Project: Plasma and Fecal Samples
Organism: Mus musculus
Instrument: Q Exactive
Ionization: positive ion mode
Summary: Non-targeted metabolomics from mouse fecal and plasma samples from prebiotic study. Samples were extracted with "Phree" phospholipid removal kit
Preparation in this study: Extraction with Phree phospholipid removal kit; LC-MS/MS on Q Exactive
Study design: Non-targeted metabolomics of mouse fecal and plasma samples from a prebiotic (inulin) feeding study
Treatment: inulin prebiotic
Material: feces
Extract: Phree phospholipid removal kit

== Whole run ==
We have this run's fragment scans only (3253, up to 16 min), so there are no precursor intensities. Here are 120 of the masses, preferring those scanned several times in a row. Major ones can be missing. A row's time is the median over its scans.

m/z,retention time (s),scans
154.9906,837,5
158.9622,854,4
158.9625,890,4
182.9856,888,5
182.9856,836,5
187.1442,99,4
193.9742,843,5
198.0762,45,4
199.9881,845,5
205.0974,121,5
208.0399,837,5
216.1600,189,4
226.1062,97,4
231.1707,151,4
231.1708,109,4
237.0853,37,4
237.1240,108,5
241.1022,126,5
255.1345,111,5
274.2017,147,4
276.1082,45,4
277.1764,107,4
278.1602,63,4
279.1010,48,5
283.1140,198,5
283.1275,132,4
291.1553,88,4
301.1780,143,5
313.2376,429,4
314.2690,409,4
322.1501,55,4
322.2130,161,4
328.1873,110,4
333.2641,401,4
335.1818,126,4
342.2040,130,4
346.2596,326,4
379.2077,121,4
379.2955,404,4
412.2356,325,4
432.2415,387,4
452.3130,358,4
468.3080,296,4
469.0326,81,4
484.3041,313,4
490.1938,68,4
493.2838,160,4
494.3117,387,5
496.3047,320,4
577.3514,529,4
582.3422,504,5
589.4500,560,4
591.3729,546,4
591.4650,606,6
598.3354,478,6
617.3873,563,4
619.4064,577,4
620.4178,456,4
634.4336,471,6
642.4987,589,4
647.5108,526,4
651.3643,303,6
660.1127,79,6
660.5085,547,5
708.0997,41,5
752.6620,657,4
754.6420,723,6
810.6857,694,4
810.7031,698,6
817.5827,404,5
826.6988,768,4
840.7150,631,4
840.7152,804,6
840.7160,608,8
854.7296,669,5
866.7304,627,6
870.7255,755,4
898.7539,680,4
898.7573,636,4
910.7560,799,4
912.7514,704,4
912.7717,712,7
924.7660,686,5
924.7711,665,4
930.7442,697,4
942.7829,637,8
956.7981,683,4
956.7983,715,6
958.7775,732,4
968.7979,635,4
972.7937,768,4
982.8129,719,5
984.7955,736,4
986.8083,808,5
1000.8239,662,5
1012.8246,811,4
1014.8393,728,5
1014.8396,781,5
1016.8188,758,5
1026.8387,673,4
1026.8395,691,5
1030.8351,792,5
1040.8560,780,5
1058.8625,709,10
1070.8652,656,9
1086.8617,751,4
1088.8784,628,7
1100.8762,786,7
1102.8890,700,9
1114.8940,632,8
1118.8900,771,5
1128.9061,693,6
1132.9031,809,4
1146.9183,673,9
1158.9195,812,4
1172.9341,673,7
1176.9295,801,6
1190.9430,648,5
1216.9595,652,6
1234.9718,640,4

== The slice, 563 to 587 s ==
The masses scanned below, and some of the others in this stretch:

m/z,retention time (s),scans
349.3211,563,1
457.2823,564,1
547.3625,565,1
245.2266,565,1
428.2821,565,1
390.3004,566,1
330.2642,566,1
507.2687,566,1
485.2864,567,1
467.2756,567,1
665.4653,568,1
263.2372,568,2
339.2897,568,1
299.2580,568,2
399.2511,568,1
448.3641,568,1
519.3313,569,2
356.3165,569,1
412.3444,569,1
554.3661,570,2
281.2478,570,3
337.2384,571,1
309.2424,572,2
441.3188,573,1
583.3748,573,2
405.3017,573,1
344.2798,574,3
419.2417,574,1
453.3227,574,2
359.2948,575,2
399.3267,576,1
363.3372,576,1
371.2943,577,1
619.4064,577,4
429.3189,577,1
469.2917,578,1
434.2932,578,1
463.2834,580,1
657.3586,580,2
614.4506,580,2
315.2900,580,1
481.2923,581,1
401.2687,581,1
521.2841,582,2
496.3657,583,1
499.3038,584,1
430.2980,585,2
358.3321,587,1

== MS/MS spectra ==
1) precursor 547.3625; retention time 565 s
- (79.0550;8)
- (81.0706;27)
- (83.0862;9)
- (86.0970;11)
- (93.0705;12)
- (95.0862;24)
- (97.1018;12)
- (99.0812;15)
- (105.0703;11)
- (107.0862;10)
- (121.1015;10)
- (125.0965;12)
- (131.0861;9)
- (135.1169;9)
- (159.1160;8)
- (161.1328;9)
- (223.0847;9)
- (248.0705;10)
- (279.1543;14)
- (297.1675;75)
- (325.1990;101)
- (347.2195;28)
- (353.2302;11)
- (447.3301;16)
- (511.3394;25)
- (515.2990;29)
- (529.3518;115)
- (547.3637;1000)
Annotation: Precursor loses H2O to 529.3518. By mass alone: 161.1328 C12H17+, 135.1169 C10H15+, 131.0861 C10H11+, 125.0965 C8H13O+, 107.0862 C8H11+, 105.0703 C8H9+, 99.0812 C6H11O+, 97.1018 C7H13+, 95.0862 C7H11+, 93.0705 C7H9+, 86.0970 C5H12N+, 83.0862 C6H11+, 81.0706 C6H9+, 79.0550 C6H7+.

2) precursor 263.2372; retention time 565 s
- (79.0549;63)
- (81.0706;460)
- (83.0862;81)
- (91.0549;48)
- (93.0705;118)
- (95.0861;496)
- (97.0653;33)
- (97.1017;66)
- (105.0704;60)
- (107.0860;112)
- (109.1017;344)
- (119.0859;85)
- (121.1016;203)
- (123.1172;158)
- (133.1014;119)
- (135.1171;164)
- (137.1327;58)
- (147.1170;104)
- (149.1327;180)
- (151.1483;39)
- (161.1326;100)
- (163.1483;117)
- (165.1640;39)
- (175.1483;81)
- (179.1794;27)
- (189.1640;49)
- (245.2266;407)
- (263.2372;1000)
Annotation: Ion formula C18H31O+; adduct and structure open. (p = 1.00). Likely class: Fatty Acyls.
Peaks:
m/z 263.2372 C18H31O+ (precursor)
m/z 245.2266 C18H29+
m/z 189.1640 C14H21+
m/z 179.1794 C13H23+
m/z 175.1483 C13H19+
m/z 165.1640 C12H21+
m/z 163.1483 C12H19+
m/z 161.1326 C12H17+
m/z 151.1483 C11H19+
m/z 149.1327 C11H17+
m/z 147.1170 C11H15+
m/z 137.1327 C10H17+
m/z 135.1171 C10H15+
m/z 133.1014 C10H13+
m/z 123.1172 C9H15+
m/z 119.0859 C9H11+
m/z 109.1017 C8H13+
m/z 107.0860 C8H11+
m/z 105.0704 C8H9+
m/z 97.1017 C7H13+
m/z 97.0653 C6H9O+
m/z 95.0861 C7H11+
m/z 93.0705 C7H9+
m/z 91.0549 C7H7+
m/z 83.0862 C6H11+
m/z 81.0706 C6H9+
m/z 79.0549 C6H7+

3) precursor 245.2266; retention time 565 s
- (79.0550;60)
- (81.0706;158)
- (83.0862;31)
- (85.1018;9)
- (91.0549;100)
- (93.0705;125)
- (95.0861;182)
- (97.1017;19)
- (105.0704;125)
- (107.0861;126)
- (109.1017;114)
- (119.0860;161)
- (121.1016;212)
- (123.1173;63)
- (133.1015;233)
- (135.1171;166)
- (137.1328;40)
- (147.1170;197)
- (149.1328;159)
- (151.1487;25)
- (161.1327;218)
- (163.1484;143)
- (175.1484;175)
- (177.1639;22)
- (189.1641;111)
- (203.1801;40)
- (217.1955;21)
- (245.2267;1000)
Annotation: Ion formula C18H29+; adduct and structure open. (p = 1.00).
Peaks:
m/z 245.2267 C18H29+ (precursor)
m/z 217.1955 C16H25+
m/z 203.1801 C15H23+
m/z 189.1641 C14H21+
m/z 177.1639 C13H21+
m/z 175.1484 C13H19+
m/z 163.1484 C12H19+
m/z 161.1327 C12H17+
m/z 151.1487 C11H19+
m/z 149.1328 C11H17+
m/z 147.1170 C11H15+
m/z 137.1328 C10H17+
m/z 135.1171 C10H15+
m/z 133.1015 C10H13+
m/z 123.1173 C9H15+
m/z 119.0860 C9H11+
m/z 109.1017 C8H13+
m/z 107.0861 C8H11+
m/z 105.0704 C8H9+
m/z 97.1017 C7H13+
m/z 95.0861 C7H11+
m/z 93.0705 C7H9+
m/z 91.0549 C7H7+
m/z 85.1018 C6H13+
m/z 83.0862 C6H11+
m/z 81.0706 C6H9+
m/z 79.0550 C6H7+

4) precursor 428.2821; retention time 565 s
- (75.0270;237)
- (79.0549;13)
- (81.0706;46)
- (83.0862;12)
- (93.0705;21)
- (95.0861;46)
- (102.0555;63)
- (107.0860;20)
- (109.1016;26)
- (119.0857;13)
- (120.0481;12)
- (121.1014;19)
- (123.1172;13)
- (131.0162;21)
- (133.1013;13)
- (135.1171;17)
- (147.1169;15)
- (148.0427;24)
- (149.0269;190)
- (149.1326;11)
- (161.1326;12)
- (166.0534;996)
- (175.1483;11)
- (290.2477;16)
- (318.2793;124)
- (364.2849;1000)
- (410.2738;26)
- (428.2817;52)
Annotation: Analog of FA 18:2 amide of methionine; mass difference +15.9949, +O. So [M+H]+ of C23H41NO4S. Treat the relationship as a lead only.
Peaks:
m/z 428.2817 C23H42NO4S+ (precursor)
m/z 364.2849 C22H38NO3+
m/z 318.2793 C21H36NO+
m/z 290.2477 C19H32NO+
m/z 175.1483 C13H19+
m/z 166.0534 C5H12NO3S+
m/z 161.1326 C12H17+
m/z 149.1326 C11H17+
m/z 149.0269 C5H9O3S+
m/z 147.1169 C11H15+
m/z 135.1171 C10H15+
m/z 133.1013 C10H13+
m/z 123.1172 C9H15+
m/z 120.0481 C4H10NOS+
m/z 119.0857 C9H11+
m/z 109.1016 C8H13+
m/z 107.0860 C8H11+
m/z 102.0555 C4H8NO2+
m/z 95.0861 C7H11+
m/z 93.0705 C7H9+
m/z 83.0862 C6H11+
m/z 81.0706 C6H9+
m/z 79.0549 C6H7+

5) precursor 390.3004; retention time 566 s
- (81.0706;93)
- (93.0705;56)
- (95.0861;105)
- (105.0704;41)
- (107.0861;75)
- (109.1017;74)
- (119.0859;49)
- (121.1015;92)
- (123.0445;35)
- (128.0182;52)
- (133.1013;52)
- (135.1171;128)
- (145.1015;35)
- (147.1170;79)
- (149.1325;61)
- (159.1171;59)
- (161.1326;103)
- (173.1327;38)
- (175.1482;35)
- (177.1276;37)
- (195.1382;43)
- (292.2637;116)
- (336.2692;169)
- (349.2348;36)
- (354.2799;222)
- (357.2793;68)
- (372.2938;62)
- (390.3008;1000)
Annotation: Ion formula C24H40NO3+; adduct and structure open. (p = 0.99). Likely class: Steroids and steroid derivatives.
Peaks:
m/z 390.3008 C24H40NO3+ (precursor)
m/z 354.2799 C24H36NO+
m/z 336.2692 C24H34N+
m/z 292.2637 C19H34NO+
m/z 195.1382 C12H19O2+
m/z 177.1276 C12H17O+
m/z 175.1482 C13H19+
m/z 173.1327 C13H17+
m/z 161.1326 C12H17+
m/z 159.1171 C12H15+
m/z 149.1325 C11H17+
m/z 147.1170 C11H15+
m/z 145.1015 C11H13+
m/z 135.1171 C10H15+
m/z 133.1013 C10H13+
m/z 123.0445 C7H7O2+
m/z 119.0859 C9H11+
m/z 109.1017 C8H13+
m/z 107.0861 C8H11+
m/z 105.0704 C8H9+
m/z 95.0861 C7H11+
m/z 93.0705 C7H9+
m/z 81.0706 C6H9+

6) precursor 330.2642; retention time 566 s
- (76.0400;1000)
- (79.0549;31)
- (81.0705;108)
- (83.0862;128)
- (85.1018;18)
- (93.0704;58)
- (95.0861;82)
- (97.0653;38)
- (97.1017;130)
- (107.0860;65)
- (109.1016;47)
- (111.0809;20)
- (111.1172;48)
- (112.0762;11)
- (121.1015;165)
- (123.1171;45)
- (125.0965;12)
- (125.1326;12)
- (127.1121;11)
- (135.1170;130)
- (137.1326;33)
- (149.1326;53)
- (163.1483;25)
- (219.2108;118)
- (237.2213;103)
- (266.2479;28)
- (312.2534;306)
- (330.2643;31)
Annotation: [M+H]+ of 3-hydroxyhexadecanoyl glycine (C18H35NO4); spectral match. CCCCCCCCCCCCCC(O)CC(=O)NCC(=O)O Chain, branch and double-bond positions are not determined. Compound class: Organic acids and derivatives > Carboxylic acids and derivatives.
Peaks:
m/z 330.2643 C18H36NO4+ (precursor)
m/z 312.2534 C18H34NO3+
m/z 266.2479 C17H32NO+
m/z 237.2213 C16H29O+
m/z 219.2108 C16H27+
m/z 163.1483 C12H19+
m/z 149.1326 C11H17+
m/z 137.1326 C10H17+
m/z 135.1170 C10H15+
m/z 125.1326 C9H17+
m/z 123.1171 C9H15+
m/z 112.0762 C6H10NO+
m/z 111.1172 C8H15+
m/z 111.0809 C7H11O+
m/z 109.1016 C8H13+
m/z 107.0860 C8H11+
m/z 97.1017 C7H13+
m/z 97.0653 C6H9O+
m/z 95.0861 C7H11+
m/z 93.0704 C7H9+
m/z 85.1018 C6H13+
m/z 83.0862 C6H11+
m/z 81.0705 C6H9+
m/z 79.0549 C6H7+
m/z 76.0400 C2H6NO2+

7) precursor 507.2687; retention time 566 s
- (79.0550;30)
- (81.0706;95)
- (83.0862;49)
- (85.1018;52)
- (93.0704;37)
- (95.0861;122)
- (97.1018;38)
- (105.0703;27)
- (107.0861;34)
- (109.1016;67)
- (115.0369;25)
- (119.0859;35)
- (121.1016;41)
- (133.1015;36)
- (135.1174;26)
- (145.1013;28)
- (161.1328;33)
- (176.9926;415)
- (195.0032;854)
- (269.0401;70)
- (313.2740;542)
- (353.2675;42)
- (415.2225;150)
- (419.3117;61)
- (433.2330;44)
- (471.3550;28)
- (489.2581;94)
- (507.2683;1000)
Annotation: Lipid LPG 16:0 (C22H45O9P, [M+Na]+); chains and positions are not fixed. (p = 0.91).
Peaks:
m/z 507.2683 C22H45NaO9P+ (precursor)
m/z 489.2581 C22H43NaO8P+
m/z 433.2330 C19H39NaO7P+
m/z 415.2225 C19H37NaO6P+
m/z 353.2675 C19H38NaO4+
m/z 313.2740 C19H37O3+
m/z 195.0032 C3H9NaO6P+
m/z 176.9926 C3H7NaO5P+
m/z 133.1015 C10H13+
m/z 119.0859 C9H11+
m/z 109.1016 C8H13+
m/z 107.0861 C8H11+
m/z 97.1018 C7H13+
m/z 95.0861 C7H11+
m/z 93.0704 C7H9+
m/z 85.1018 C6H13+
m/z 83.0862 C6H11+
m/z 81.0706 C6H9+

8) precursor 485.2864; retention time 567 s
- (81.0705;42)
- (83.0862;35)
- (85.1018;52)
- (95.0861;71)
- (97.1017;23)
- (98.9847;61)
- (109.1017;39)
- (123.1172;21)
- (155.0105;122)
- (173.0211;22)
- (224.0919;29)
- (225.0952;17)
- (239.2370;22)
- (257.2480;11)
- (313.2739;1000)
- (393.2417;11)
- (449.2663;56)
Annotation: Elutes with scan 7, and the two masses fit one molecule, C22H45O9P, as [M+Na]+ there and [M+H]+ here. C22H45O9P, [M+H]+: LPG 16:0 or an isomer (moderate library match). Compound class: lysophosphatidylglycerol.
Peaks:
m/z 449.2663 C22H42O7P+
m/z 393.2417 C19H38O6P+
m/z 313.2739 C19H37O3+
m/z 257.2480 C16H33O2+
m/z 239.2370 C16H31O+
m/z 173.0211 C3H10O6P+
m/z 155.0105 C3H8O5P+
m/z 109.1017 C8H13+

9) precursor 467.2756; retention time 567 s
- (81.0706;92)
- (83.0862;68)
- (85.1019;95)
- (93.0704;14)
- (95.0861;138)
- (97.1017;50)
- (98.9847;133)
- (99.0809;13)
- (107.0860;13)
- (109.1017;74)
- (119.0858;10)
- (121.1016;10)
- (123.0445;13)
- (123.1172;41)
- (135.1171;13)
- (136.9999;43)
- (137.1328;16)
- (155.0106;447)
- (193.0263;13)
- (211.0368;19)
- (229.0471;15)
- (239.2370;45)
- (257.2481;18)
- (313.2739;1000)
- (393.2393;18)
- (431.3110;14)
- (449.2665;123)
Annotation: Best ion formula, uncertain: C22H44O8P+. A better scan would help confirm this. (p = 0.78).
Peaks:
m/z 449.2665 C22H42O7P+
m/z 313.2739 C19H37O3+
m/z 239.2370 C16H31O+
m/z 155.0106 C3H8O5P+
m/z 136.9999 C3H6O4P+
m/z 123.1172 C9H15+
m/z 109.1017 C8H13+
m/z 98.9847 H4O4P+
m/z 97.1017 C7H13+
m/z 95.0861 C7H11+
m/z 85.1019 C6H13+
m/z 83.0862 C6H11+
m/z 81.0706 C6H9+

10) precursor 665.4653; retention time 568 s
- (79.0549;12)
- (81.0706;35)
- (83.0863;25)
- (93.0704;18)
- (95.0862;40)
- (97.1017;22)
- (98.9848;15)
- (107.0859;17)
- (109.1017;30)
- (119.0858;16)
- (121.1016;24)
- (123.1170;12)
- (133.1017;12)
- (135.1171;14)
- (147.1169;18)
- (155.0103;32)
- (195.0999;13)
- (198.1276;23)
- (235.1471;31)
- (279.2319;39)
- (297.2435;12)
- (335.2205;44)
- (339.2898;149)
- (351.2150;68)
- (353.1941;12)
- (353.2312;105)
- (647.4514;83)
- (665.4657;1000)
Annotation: By mass alone: 147.1169 C11H15+, 135.1171 C10H15+, 133.1017 C10H13+, 123.1170 C9H15+, 119.0858 C9H11+, 109.1017 C8H13+, 107.0859 C8H11+, 97.1017 C7H13+, 95.0862 C7H11+, 93.0704 C7H9+, 83.0863 C6H11+, 81.0706 C6H9+, 79.0549 C6H7+.

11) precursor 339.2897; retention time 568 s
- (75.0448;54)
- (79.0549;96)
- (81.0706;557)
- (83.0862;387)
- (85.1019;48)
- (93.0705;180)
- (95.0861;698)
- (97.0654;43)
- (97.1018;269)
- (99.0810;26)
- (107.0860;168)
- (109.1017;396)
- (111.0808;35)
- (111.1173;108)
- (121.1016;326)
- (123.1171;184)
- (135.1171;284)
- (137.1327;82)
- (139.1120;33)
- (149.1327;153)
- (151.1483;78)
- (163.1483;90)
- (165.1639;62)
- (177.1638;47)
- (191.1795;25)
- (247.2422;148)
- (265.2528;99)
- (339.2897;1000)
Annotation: Ion formula C21H39O3+; adduct and structure open. (p = 1.00). Likely class: Glycerolipids.
Peaks:
m/z 339.2897 C21H39O3+ (precursor)
m/z 265.2528 C18H33O+
m/z 247.2422 C18H31+
m/z 177.1638 C13H21+
m/z 165.1639 C12H21+
m/z 163.1483 C12H19+
m/z 151.1483 C11H19+
m/z 149.1327 C11H17+
m/z 139.1120 C9H15O+
m/z 137.1327 C10H17+
m/z 135.1171 C10H15+
m/z 123.1171 C9H15+
m/z 111.1173 C8H15+
m/z 111.0808 C7H11O+
m/z 109.1017 C8H13+
m/z 107.0860 C8H11+
m/z 97.1018 C7H13+
m/z 97.0654 C6H9O+
m/z 95.0861 C7H11+
m/z 93.0705 C7H9+
m/z 85.1019 C6H13+
m/z 83.0862 C6H11+
m/z 81.0706 C6H9+
m/z 79.0549 C6H7+
m/z 75.0448 C3H7O2+

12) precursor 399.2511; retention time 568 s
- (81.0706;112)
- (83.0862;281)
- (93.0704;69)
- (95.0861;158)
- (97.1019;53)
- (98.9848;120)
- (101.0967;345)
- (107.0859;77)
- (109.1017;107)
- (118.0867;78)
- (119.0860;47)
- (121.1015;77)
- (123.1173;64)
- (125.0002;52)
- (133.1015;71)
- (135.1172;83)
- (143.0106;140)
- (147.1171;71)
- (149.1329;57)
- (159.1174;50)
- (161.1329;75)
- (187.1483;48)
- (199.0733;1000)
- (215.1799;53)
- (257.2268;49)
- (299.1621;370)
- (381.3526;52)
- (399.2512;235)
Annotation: Likely Tri(butoxyethyl)phosphate, CCCCOCCOP(=O)(OCCOCCCC)OCCOCCCC (C18H39O7P, [M+H]+). (p = 0.83). Likely class: Organic phosphoric acids and derivatives.
Ranked candidates for C18H39O7P [M+H]+:
Tri(butoxyethyl)phosphate, CCCCOCCOP(=O)(OCCOCCCC)OCCOCCCC (83%)
something else (17%)
Peaks:
m/z 399.2512 C18H40O7P+ (precursor)
m/z 299.1621 C12H28O6P+ (*OP(=O)(OCCOCCCC)OCCOCCCC)
m/z 215.1799 C16H23+
m/z 199.0733 C6H16O5P+
m/z 187.1483 C14H19+
m/z 161.1329 C12H17+
m/z 159.1174 C12H15+
m/z 149.1329 C11H17+
m/z 147.1171 C11H15+
m/z 143.0106 C2H8O5P+
m/z 135.1172 C10H15+
m/z 133.1015 C10H13+
m/z 125.0002 C2H6O4P+
m/z 123.1173 C9H15+
m/z 119.0860 C9H11+
m/z 109.1017 C8H13+
m/z 107.0859 C8H11+
m/z 101.0967 C6H13O+ (*CCOCCCC)
m/z 98.9848 H4O4P+
m/z 97.1019 C7H13+
m/z 95.0861 C7H11+
m/z 93.0704 C7H9+
m/z 83.0862 C6H11+
m/z 81.0706 C6H9+

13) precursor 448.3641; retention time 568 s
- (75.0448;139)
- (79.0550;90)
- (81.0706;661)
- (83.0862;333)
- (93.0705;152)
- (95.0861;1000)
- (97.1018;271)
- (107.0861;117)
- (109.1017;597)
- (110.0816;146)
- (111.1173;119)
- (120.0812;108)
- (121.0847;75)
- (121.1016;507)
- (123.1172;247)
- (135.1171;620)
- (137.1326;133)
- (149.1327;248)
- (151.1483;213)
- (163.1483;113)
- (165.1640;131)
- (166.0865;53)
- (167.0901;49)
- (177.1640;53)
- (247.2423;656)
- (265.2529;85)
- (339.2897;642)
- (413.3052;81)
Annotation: Ion C24H50NO6+, likely [M+NH4]+ of C24H46O6; structure open. (p = 0.85). Likely class: Glycerolipids.
Ranked candidates for C24H46O6 [M+NH4]+:
Diglyceryl monooleate, CCCCCCCCC=CCCCCCCCC(=O)OCC(O)COCC(O)CO (23%)
[2-(2,3-dihydroxypropoxy)-3-hydroxypropyl] octadec-9-enoate, CCCCCCCCC=CCCCCCCCC(=O)OCC(CO)OCC(O)CO (9%)
CCCCCCCCC=CCCCCCCCC(=O)OC(CO)COCC(O)CO (8%)
something else (60%)
Peaks:
m/z 339.2897 C21H39O3+
m/z 177.1640 C13H21+
m/z 166.0865 C9H12NO2+
m/z 165.1640 C12H21+
m/z 163.1483 C12H19+
m/z 151.1483 C11H19+
m/z 149.1327 C11H17+
m/z 137.1326 C10H17+
m/z 135.1171 C10H15+
m/z 123.1172 C9H15+
m/z 111.1173 C8H15+
m/z 109.1017 C8H13+
m/z 107.0861 C8H11+
m/z 97.1018 C7H13+
m/z 95.0861 C7H11+
m/z 93.0705 C7H9+
m/z 83.0862 C6H11+
m/z 81.0706 C6H9+
m/z 79.0550 C6H7+
m/z 75.0448 C3H7O2+

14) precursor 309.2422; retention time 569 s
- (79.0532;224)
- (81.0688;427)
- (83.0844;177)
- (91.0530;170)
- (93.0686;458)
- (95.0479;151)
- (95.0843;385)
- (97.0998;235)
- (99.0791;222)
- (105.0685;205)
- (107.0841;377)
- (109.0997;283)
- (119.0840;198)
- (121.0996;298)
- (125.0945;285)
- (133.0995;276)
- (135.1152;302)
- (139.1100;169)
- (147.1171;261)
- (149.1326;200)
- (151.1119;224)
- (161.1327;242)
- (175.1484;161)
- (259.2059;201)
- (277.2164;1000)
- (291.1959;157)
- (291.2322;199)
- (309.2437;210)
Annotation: Ion formula C19H33O3+; adduct and structure open. A better scan would help confirm this.

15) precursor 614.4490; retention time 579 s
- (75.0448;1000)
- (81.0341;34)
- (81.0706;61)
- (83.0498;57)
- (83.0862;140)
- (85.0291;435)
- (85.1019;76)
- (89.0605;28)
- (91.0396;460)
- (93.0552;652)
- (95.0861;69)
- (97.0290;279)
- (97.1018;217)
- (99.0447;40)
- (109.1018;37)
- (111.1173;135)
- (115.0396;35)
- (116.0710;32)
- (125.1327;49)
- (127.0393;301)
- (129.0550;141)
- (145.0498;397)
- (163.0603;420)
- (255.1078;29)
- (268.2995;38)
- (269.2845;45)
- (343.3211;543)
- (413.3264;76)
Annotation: By mass alone: 129.0550 C6H9O3+, 127.0393 C6H7O3+, 111.1173 C8H15+, 97.1018 C7H13+, 97.0290 C5H5O2+, 95.0861 C7H11+, 93.0552 C3H9O3+, 91.0396 C3H7O3+, 85.1019 C6H13+, 85.0291 C4H5O2+, 83.0862 C6H11+, 83.0498 C5H7O+, 81.0706 C6H9+, 75.0448 C3H7O2+. Formula candidates: C30H64NO11+, score 0.18.

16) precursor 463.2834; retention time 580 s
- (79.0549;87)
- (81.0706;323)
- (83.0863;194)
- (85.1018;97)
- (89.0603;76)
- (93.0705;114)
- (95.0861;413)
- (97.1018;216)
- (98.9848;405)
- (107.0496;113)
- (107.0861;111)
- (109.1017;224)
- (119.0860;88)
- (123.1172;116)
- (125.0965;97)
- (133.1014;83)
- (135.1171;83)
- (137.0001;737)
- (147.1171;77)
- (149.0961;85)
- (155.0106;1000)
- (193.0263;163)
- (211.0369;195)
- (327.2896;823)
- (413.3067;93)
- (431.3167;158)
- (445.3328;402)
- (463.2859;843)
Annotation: By mass alone: 147.1171 C11H15+, 135.1171 C10H15+, 133.1014 C10H13+, 125.0965 C8H13O+, 123.1172 C9H15+, 119.0860 C9H11+, 109.1017 C8H13+, 107.0861 C8H11+, 107.0496 C7H7O+, 97.1018 C7H13+, 95.0861 C7H11+, 93.0705 C7H9+, 89.0603 C4H9O2+, 85.1018 C6H13+, 83.0863 C6H11+, 81.0706 C6H9+, 79.0549 C6H7+. Formula candidates: C23H44O7P+, score 0.21.

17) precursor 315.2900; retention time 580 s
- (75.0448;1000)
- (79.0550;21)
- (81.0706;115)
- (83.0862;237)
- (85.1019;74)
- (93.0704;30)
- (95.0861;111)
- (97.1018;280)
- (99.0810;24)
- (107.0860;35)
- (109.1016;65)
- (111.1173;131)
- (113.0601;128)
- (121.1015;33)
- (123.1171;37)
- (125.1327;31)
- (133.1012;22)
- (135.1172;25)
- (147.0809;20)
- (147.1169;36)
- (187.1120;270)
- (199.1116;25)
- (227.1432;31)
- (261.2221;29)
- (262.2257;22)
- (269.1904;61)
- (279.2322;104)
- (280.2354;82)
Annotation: A weak lead: MG O-16:1, C19H38O3, [M+H]+. (p = 0.51).
Peaks:
m/z 113.0601 C6H9O2+
m/z 111.1173 C8H15+
m/z 109.1016 C8H13+
m/z 97.1018 C7H13+
m/z 95.0861 C7H11+
m/z 85.1019 C6H13+
m/z 83.0862 C6H11+
m/z 81.0706 C6H9+
m/z 75.0448 C3H7O2+

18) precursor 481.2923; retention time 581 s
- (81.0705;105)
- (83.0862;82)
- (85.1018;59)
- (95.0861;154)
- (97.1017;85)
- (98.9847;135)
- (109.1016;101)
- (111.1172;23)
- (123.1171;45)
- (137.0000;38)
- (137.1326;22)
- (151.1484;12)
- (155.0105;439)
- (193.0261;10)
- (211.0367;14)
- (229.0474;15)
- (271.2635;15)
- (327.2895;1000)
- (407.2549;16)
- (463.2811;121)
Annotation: Best ion formula, uncertain: C23H46O8P+. (p = 0.79). Likely class: Glycerophospholipids.
Peaks:
m/z 463.2811 C23H44O7P+
m/z 327.2895 C20H39O3+
m/z 155.0105 C3H8O5P+
m/z 123.1171 C9H15+
m/z 109.1016 C8H13+
m/z 98.9847 H4O4P+
m/z 97.1017 C7H13+
m/z 95.0861 C7H11+
m/z 85.1018 C6H13+
m/z 83.0862 C6H11+
m/z 81.0705 C6H9+

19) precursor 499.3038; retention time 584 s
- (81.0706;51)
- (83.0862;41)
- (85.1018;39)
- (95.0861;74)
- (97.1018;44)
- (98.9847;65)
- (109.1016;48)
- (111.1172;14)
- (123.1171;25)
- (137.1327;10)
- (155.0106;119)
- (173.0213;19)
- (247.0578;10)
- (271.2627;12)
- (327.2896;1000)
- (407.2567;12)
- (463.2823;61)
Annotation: A weak lead: LPG 17:0, C23H47O9P, [M+H]+. (p = 0.94).
Peaks:
m/z 463.2823 C23H44O7P+
m/z 327.2896 C20H39O3+
m/z 155.0106 C3H8O5P+
m/z 109.1016 C8H13+
m/z 98.9847 H4O4P+
m/z 97.1018 C7H13+
m/z 95.0861 C7H11+
m/z 83.0862 C6H11+
m/z 81.0706 C6H9+

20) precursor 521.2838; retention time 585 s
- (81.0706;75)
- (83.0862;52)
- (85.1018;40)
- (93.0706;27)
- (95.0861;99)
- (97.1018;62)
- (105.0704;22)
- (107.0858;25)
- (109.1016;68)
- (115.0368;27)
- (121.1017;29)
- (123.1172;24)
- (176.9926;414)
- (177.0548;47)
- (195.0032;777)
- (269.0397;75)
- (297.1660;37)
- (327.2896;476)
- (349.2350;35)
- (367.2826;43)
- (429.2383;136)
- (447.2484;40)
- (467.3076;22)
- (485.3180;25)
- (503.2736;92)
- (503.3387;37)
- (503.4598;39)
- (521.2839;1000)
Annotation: Comes out with scan 19, and the two masses fit one molecule, C23H47O9P, as [M+H]+ there and [M+Na]+ here. A weak lead: LPG 17:0, C23H47O9P, [M+Na]+. This ion alone may not settle the call. (p = 0.86).
Peaks:
m/z 521.2839 C23H47NaO9P+ (precursor)
m/z 503.2736 C23H45NaO8P+
m/z 447.2484 C20H41NaO7P+
m/z 429.2383 C20H39NaO6P+
m/z 367.2826 C20H40NaO4+
m/z 327.2896 C20H39O3+
m/z 195.0032 C3H9NaO6P+
m/z 177.0548 C10H9O3+
m/z 176.9926 C3H7NaO5P+
m/z 109.1016 C8H13+
m/z 97.1018 C7H13+
m/z 95.0861 C7H11+
m/z 85.1018 C6H13+
m/z 83.0862 C6H11+
m/z 81.0706 C6H9+

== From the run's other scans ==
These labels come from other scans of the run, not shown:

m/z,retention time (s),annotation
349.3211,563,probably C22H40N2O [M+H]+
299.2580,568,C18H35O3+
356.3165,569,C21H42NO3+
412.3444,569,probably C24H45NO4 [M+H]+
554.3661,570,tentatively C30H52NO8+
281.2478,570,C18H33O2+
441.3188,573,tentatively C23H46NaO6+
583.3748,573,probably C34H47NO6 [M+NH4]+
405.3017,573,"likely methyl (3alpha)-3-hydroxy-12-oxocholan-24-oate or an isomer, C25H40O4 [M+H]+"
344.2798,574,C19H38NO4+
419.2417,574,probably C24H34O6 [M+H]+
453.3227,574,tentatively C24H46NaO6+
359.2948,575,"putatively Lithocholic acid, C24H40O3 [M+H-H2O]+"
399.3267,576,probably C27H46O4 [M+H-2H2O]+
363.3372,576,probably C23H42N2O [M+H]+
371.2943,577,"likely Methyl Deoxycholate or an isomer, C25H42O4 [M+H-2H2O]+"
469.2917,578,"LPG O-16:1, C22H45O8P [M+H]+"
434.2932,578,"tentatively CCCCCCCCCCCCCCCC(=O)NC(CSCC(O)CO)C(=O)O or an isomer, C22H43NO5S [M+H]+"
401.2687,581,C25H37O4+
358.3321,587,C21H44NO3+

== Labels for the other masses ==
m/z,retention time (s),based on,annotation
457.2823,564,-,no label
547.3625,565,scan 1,no label
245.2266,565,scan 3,C18H29+
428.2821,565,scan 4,probably C23H41NO4S [M+H]+
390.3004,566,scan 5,C24H40NO3+
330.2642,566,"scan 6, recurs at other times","putatively 3-hydroxyhexadecanoyl glycine or an isomer, C18H35NO4 [M+H]+ (perhaps background, or a peak's tail)"
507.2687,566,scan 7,"LPG 16:0, C22H45O9P [M+Na]+"
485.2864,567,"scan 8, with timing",probably [M+H]+ of the molecule that gives 507.2687 (LPG 16:0)
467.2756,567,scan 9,tentatively C22H44O8P+
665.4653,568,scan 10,no label
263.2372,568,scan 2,C18H31O+
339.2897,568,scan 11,C21H39O3+
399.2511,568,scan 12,"likely Tri(butoxyethyl)phosphate, C18H39O7P [M+H]+, usually a lab contaminant"
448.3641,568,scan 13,probably C24H46O6 [M+NH4]+
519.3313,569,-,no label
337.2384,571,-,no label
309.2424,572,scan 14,probably C19H33O3+
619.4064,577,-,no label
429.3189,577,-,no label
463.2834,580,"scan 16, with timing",probably [M+H-2H2O]+ of the molecule that gives 499.3038 (tentatively LPG 17:0)
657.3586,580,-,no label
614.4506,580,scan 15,no label
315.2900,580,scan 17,"tentatively MG O-16:1, C19H38O3 [M+H]+"
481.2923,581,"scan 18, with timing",probably [M+H-H2O]+ of the molecule that gives 499.3038 (tentatively LPG 17:0)
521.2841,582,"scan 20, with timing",probably [M+Na]+ of the molecule that gives 499.3038 (tentatively LPG 17:0)
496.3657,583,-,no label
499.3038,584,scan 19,"tentatively LPG 17:0, C23H47O9P [M+H]+"
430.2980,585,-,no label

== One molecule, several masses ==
- At 566 s, 2 masses probably come from one molecule, LPG 16:0 (C22H45O9P): 507.2687 [M+Na]+ and 485.2864 [M+H]+.
- At 584 s, 4 masses probably come from one molecule, tentatively LPG 17:0 (C23H47O9P): 499.3038 [M+H]+, 521.2841 [M+Na]+, 481.2923 [M+H-H2O]+ and 463.2834 [M+H-2H2O]+.